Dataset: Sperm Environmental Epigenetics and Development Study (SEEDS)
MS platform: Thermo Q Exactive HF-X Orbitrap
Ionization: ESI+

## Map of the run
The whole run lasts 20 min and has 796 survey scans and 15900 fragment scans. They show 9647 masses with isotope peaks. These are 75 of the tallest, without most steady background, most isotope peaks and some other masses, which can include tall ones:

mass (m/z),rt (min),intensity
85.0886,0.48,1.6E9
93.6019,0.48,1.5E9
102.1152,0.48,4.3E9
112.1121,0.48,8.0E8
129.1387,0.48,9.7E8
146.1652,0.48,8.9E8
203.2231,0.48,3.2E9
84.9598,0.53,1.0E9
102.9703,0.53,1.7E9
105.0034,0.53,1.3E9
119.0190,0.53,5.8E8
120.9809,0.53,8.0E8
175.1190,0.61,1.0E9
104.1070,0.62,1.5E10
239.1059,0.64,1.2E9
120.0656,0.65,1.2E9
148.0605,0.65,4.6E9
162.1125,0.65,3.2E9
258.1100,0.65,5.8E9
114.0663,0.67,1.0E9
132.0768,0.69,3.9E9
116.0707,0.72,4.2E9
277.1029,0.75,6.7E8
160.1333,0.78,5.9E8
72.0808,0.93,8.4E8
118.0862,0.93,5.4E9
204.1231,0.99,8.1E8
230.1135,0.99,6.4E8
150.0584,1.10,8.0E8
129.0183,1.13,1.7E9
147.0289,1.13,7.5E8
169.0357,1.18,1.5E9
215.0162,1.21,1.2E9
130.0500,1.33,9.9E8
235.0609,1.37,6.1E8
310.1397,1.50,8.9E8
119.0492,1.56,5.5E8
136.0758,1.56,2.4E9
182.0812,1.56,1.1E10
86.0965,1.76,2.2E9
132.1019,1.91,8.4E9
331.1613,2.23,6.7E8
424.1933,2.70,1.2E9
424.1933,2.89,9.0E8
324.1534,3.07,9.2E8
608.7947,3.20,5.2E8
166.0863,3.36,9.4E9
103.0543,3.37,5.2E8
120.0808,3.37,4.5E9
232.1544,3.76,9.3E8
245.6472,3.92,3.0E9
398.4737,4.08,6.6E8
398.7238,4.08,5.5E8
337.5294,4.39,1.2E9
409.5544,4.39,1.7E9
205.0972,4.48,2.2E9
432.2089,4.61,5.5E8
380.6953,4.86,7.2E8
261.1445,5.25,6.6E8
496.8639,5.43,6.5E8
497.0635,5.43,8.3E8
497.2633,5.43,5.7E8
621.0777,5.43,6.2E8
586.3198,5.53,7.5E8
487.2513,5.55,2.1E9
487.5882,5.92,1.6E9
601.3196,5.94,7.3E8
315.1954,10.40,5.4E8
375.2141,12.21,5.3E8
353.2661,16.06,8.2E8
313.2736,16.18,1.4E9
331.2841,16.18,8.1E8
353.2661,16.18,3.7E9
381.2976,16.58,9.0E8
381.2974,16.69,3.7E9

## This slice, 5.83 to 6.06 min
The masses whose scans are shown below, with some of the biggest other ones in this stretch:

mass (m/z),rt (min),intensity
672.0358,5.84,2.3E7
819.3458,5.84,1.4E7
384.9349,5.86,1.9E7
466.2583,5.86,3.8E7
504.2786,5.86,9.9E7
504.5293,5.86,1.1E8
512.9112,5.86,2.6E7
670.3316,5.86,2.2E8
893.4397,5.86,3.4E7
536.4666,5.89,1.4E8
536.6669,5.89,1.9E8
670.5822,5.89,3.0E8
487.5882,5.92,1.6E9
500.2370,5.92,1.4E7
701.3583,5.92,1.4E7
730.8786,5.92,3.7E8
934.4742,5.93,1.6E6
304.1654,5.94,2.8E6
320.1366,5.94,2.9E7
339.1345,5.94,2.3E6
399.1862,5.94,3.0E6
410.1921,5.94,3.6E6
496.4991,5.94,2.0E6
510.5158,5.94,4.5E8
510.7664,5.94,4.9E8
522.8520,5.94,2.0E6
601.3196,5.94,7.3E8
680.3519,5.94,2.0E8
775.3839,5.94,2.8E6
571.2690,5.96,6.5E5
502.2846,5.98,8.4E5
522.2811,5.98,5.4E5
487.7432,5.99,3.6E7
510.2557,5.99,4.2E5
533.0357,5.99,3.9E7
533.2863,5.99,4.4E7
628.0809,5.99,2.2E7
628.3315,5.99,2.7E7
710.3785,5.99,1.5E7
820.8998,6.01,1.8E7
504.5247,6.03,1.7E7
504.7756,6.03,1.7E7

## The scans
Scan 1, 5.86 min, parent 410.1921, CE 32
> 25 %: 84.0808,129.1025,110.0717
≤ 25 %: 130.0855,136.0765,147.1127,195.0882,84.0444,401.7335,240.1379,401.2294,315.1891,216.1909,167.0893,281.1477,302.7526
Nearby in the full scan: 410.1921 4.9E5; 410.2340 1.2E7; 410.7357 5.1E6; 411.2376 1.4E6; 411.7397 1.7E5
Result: Ion C19H28N3O7+, likely [M+H]+ of C19H27N3O7; structure open. A better scan would help confirm this. Confidence 0.93. The spectrum may be mixed.
Peak assignments:
84.0444 C4H6NO+
84.0808 C5H10N+
110.0717 C5H8N3+
129.1025 C6H13N2O+
130.0855 C6H12NO2+
136.0765 C8H10NO+
147.1127 C6H15N2O2+
195.0882 C10H13NO3+•
240.1379 C16H18NO+

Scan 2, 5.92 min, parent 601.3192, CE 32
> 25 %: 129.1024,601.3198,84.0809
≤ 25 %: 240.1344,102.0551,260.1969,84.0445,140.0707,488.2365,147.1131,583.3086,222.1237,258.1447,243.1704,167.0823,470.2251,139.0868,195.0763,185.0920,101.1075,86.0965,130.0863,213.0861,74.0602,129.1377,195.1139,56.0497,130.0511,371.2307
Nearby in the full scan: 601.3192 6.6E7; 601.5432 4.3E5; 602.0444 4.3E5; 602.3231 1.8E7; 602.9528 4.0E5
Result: Ion C26H45N6O10+, likely [M+H]+ of C26H44N6O10; structure open. Confidence 0.81. Class: Polypeptides.
Peak assignments:
84.0445 C4H6NO+
84.0809 C5H10N+
102.0551 C4H8NO2+
129.1024 C6H13N2O+
140.0707 C7H10NO2+
240.1344 C11H18N3O3+
260.1969 C12H26N3O3+
488.2365 C20H34N5O9+
601.3198 precursor

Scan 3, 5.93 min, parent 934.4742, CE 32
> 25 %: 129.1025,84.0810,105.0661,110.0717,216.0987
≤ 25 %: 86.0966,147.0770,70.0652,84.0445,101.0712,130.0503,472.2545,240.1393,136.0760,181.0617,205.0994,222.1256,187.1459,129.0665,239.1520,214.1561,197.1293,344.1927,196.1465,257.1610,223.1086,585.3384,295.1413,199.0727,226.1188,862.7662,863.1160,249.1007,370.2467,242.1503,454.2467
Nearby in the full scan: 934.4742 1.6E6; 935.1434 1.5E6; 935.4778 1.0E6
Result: Low-mass fragments fit 147.0770 C5H11N2O3+, 136.0760 C8H10NO+, 130.0503 C5H8NO3+, 129.1025 C6H13N2O+, 129.0665 C5H9N2O2+, 110.0717 C5H8N3+, 105.0661 C3H9N2O2+, 101.0712 C4H9N2O+, 86.0966 C5H12N+, 84.0810 C5H10N+, 84.0445 C4H6NO+, 70.0652 C4H8N+. Possible markers: 110.0717 (histidine immonium), 86.0966 (leucine or isoleucine immonium), 84.0810 (lysine or pipecolate immonium). No formula scored well. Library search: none.

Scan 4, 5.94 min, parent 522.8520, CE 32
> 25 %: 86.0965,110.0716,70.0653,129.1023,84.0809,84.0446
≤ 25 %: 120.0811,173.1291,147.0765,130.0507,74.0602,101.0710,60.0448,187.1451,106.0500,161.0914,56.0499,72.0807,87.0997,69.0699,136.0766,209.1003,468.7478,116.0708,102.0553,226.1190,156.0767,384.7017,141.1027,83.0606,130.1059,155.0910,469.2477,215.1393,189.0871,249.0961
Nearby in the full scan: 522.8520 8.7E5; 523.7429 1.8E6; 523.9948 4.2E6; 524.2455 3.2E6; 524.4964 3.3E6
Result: Low-mass fragments fit 173.1291 C8H17N2O2+, 147.0765 C5H11N2O3+, 129.1023 C6H13N2O+, 120.0811 C8H10N+, 110.0716 C5H8N3+, 106.0500 C3H8NO3+, 101.0710 C4H9N2O+, 86.0965 C5H12N+, 84.0809 C5H10N+, 84.0446 C4H6NO+, 74.0602 C3H8NO+, 72.0807 C4H10N+, 70.0653 C4H8N+, 69.0699 C5H9+, 60.0448 C2H6NO+, 56.0499 C3H6N+. Possible markers: 120.0811 (phenylalanine immonium), 110.0716 (histidine immonium), 86.0965 (leucine or isoleucine immonium). No formula scored well. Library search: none. The spectrum may be mixed.

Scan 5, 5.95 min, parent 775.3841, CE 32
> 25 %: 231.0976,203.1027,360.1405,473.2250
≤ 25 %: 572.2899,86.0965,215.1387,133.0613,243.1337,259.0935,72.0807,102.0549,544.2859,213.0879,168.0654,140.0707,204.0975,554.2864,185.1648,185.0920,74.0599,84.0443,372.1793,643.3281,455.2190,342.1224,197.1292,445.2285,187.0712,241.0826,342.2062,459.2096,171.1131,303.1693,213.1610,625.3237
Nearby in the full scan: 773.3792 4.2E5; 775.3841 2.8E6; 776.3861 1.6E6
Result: Low-mass fragments fit 171.1131 C8H15N2O2+, 168.0654 C8H10NO3+, 140.0707 C7H10NO2+, 102.0549 C4H8NO2+, 86.0965 C5H12N+, 84.0443 C4H6NO+, 74.0599 C3H8NO+, 72.0807 C4H10N+. Possible markers: 86.0965 (leucine or isoleucine immonium). No formula scored well. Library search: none.

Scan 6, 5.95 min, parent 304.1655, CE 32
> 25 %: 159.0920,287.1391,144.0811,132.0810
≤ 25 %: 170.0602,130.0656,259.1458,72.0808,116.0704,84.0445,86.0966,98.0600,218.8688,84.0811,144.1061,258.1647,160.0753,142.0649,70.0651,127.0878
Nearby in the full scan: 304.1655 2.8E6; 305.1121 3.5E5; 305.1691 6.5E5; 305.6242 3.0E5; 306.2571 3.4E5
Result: [M+H]+ of C16H21N3O3; probably tryptophylvaline, CC(C)C(NC(=O)C(N)Cc1c[nH]c2ccccc12)C(=O)O or a near isomer. Confidence 0.75. Class: Carboxylic acids and derivatives.
Peak assignments:
72.0808 C4H10N+
84.0445 C4H6NO+
86.0966 C5H12N+
116.0704 C5H10NO2+
130.0656 C9H8N+
132.0810 C9H10N+
144.0811 C10H10N+
159.0920 C10H11N2+
170.0602 C11H8NO+
287.1391 C16H19N2O3+ (loss of NH3)

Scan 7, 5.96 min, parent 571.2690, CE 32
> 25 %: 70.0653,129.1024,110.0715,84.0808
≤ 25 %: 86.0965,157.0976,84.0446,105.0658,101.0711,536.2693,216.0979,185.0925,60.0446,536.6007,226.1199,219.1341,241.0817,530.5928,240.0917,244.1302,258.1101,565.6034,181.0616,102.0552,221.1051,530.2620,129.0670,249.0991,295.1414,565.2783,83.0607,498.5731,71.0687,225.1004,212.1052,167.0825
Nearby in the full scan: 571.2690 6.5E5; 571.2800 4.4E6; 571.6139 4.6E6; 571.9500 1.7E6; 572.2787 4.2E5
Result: Low-mass fragments fit 157.0976 C7H13N2O2+, 129.1024 C6H13N2O+, 110.0715 C5H8N3+, 105.0658 C3H9N2O2+, 101.0711 C4H9N2O+, 86.0965 C5H12N+, 84.0808 C5H10N+, 84.0446 C4H6NO+, 70.0653 C4H8N+, 60.0446 C2H6NO+. Possible markers: 110.0715 (histidine immonium), 86.0965 (leucine or isoleucine immonium), 84.0808 (lysine or pipecolate immonium). No formula scored well. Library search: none. The spectrum may be mixed.

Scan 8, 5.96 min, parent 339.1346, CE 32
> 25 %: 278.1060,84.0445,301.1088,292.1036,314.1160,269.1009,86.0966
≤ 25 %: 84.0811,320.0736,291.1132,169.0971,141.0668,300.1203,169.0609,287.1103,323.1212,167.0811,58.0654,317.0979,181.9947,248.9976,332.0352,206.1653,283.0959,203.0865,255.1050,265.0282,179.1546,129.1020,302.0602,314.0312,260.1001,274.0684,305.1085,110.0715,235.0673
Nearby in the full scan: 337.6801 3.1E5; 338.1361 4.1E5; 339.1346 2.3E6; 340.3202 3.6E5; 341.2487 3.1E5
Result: Low-mass fragments fit 169.0971 C8H13N2O2+, 169.0609 C7H9N2O3+, 86.0966 C5H12N+, 84.0811 C5H10N+, 84.0445 C4H6NO+, 58.0654 C3H8N+. Possible markers: 86.0966 (leucine or isoleucine immonium), 84.0811 (lysine or pipecolate immonium), 84.0445 (glutamate or glutamine fragment). No formula scored well. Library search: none.

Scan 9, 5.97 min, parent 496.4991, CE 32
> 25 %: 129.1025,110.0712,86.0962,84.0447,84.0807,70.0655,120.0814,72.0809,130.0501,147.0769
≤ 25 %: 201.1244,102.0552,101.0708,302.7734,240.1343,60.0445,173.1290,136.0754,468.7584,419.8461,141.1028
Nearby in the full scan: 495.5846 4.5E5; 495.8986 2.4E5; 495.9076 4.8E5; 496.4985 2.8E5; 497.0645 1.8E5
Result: Low-mass fragments fit 173.1290 C8H17N2O2+, 147.0769 C5H11N2O3+, 141.1028 C7H13N2O+, 130.0501 C5H8NO3+, 129.1025 C6H13N2O+, 120.0814 C8H10N+, 110.0712 C5H8N3+, 102.0552 C4H8NO2+, 101.0708 C4H9N2O+, 86.0962 C5H12N+, 84.0807 C5H10N+, 84.0447 C4H6NO+, 72.0809 C4H10N+, 70.0655 C4H8N+, 60.0445 C2H6NO+. Possible markers: 120.0814 (phenylalanine immonium), 110.0712 (histidine immonium), 86.0962 (leucine or isoleucine immonium). No formula scored well. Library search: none. The spectrum may be mixed.

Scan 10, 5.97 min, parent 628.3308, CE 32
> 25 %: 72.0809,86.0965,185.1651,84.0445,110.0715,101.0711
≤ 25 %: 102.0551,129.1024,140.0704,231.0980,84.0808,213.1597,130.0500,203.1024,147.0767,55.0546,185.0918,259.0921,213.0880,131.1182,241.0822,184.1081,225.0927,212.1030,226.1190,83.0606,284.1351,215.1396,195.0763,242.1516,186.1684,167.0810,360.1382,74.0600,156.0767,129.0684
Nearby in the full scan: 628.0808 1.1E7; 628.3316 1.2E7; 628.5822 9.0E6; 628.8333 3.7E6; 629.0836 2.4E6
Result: Low-mass fragments fit 147.0767 C5H11N2O3+, 140.0704 C7H10NO2+, 131.1182 C6H15N2O+, 130.0500 C5H8NO3+, 129.1024 C6H13N2O+, 110.0715 C5H8N3+, 102.0551 C4H8NO2+, 101.0711 C4H9N2O+, 86.0965 C5H12N+, 84.0808 C5H10N+, 84.0445 C4H6NO+, 83.0606 C4H7N2+, 74.0600 C3H8NO+, 72.0809 C4H10N+, 55.0546 C4H7+. Possible markers: 110.0715 (histidine immonium), 86.0965 (leucine or isoleucine immonium), 84.0808 (lysine or pipecolate immonium). No formula scored well. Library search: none. The spectrum may be mixed.

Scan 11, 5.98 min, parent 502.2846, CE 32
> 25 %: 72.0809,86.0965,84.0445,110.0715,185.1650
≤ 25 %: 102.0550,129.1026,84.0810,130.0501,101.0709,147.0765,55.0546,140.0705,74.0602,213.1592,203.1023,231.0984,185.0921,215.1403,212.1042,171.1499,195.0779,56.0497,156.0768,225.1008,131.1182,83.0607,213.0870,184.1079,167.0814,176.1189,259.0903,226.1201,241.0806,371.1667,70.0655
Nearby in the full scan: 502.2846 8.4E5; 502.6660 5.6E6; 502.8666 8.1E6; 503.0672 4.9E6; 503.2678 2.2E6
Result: Low-mass fragments fit 171.1499 C9H19N2O+, 147.0765 C5H11N2O3+, 140.0705 C7H10NO2+, 130.0501 C5H8NO3+, 129.1026 C6H13N2O+, 110.0715 C5H8N3+, 102.0550 C4H8NO2+, 101.0709 C4H9N2O+, 86.0965 C5H12N+, 84.0810 C5H10N+, 84.0445 C4H6NO+, 74.0602 C3H8NO+, 72.0809 C4H10N+, 56.0497 C3H6N+, 55.0546 C4H7+. Possible markers: 110.0715 (histidine immonium), 86.0965 (leucine or isoleucine immonium), 84.0810 (lysine or pipecolate immonium). No formula scored well. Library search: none. The spectrum may be mixed.

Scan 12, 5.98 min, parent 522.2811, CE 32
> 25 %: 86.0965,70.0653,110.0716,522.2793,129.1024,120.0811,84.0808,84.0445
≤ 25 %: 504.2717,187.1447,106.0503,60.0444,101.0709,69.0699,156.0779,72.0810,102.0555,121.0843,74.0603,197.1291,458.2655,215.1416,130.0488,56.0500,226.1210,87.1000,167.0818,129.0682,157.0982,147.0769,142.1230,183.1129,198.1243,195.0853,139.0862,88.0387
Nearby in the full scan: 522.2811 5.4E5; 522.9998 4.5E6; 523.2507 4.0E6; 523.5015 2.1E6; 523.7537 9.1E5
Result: Ion C26H40N3O8+, likely [M+H]+ of C26H39N3O8; structure open. Confidence 0.75. The spectrum may be mixed.
Peak assignments:
56.0500 C3H6N+
60.0444 C2H6NO+
69.0699 C5H9+
70.0653 C4H8N+
72.0810 C4H10N+
74.0603 C3H8NO+
84.0445 C4H6NO+
84.0808 C5H10N+
86.0965 C5H12N+
101.0709 C4H9N2O+
102.0555 C4H8NO2+
106.0503 C3H8NO3+
110.0716 C5H8N3+
120.0811 C8H10N+
129.1024 C6H13N2O+
167.0818 C8H11N2O2+
187.1447 C9H19N2O2+
197.1291 C10H17N2O2+
458.2655 C25H36N3O5+ (loss of CH2O2 + H2O)
504.2717 C26H38N3O7+ (loss of H2O)
522.2793 precursor

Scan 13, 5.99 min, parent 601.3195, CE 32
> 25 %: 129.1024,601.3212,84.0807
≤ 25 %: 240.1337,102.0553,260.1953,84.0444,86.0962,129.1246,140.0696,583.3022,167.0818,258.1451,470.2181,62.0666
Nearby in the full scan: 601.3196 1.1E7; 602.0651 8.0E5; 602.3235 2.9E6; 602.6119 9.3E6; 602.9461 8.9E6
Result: Ion C26H45N6O10+, likely [M+H]+ of C26H44N6O10; structure open. Confidence 0.81. Class: Polypeptides.
Peak assignments:
84.0444 C4H6NO+
84.0807 C5H10N+
86.0962 C5H12N+
102.0553 C4H8NO2+
129.1024 C6H13N2O+
240.1337 C11H18N3O3+
601.3212 precursor

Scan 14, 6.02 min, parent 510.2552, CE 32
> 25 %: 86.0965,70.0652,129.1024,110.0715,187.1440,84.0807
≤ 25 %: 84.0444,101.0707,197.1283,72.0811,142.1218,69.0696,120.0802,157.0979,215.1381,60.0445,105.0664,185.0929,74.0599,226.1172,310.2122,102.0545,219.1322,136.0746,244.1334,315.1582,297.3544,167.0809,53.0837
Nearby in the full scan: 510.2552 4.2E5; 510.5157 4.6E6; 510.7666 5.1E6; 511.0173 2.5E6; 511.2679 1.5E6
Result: Low-mass fragments fit 157.0979 C7H13N2O2+, 129.1024 C6H13N2O+, 110.0715 C5H8N3+, 105.0664 C3H9N2O2+, 101.0707 C4H9N2O+, 86.0965 C5H12N+, 84.0807 C5H10N+, 84.0444 C4H6NO+, 74.0599 C3H8NO+, 72.0811 C4H10N+, 70.0652 C4H8N+, 69.0696 C5H9+, 60.0445 C2H6NO+. Possible markers: 110.0715 (histidine immonium), 86.0965 (leucine or isoleucine immonium), 84.0807 (lysine or pipecolate immonium). No formula scored well. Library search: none. The spectrum may be mixed.

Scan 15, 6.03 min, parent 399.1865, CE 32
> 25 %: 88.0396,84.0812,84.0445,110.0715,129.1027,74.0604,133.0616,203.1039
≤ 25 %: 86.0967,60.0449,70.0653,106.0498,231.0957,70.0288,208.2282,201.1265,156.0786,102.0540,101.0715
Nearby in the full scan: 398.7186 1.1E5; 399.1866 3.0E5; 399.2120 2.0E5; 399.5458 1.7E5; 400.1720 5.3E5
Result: Low-mass fragments fit 129.1027 C6H13N2O+, 110.0715 C5H8N3+, 106.0498 C3H8NO3+, 101.0715 C4H9N2O+, 88.0396 C3H6NO2+, 86.0967 C5H12N+, 84.0812 C5H10N+, 84.0445 C4H6NO+, 74.0604 C3H8NO+, 70.0653 C4H8N+, 70.0288 C3H4NO+, 60.0449 C2H6NO+. Possible markers: 110.0715 (histidine immonium), 86.0967 (leucine or isoleucine immonium), 84.0812 (lysine or pipecolate immonium). No formula scored well. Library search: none. The spectrum may be mixed.

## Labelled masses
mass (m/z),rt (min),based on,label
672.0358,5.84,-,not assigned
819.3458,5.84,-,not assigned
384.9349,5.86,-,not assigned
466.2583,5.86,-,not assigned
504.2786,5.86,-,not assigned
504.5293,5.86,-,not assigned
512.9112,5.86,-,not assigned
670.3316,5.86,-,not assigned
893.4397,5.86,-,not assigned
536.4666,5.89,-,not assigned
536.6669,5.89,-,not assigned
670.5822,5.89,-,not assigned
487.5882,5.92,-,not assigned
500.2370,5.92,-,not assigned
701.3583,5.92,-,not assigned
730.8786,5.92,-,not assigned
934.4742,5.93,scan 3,not assigned
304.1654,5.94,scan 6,"likely tryptophylvaline or an isomer, C16H21N3O3 [M+H]+"
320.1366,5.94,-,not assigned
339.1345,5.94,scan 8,not assigned
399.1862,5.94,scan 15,not assigned
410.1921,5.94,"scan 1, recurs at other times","probably C19H27N3O7 [M+H]+ (the spectrum may be mixed) (perhaps background, or a peak's tail)"
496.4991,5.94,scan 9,not assigned
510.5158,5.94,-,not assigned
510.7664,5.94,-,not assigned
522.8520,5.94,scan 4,not assigned
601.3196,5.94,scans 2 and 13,probably C26H44N6O10 [M+H]+
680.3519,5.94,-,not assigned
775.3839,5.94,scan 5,not assigned
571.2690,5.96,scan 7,not assigned
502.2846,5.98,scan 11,not assigned
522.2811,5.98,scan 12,probably C26H39N3O8 [M+H]+ (the spectrum may be mixed)
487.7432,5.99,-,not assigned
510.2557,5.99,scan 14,not assigned
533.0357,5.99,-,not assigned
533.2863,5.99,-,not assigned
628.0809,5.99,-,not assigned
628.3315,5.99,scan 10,not assigned
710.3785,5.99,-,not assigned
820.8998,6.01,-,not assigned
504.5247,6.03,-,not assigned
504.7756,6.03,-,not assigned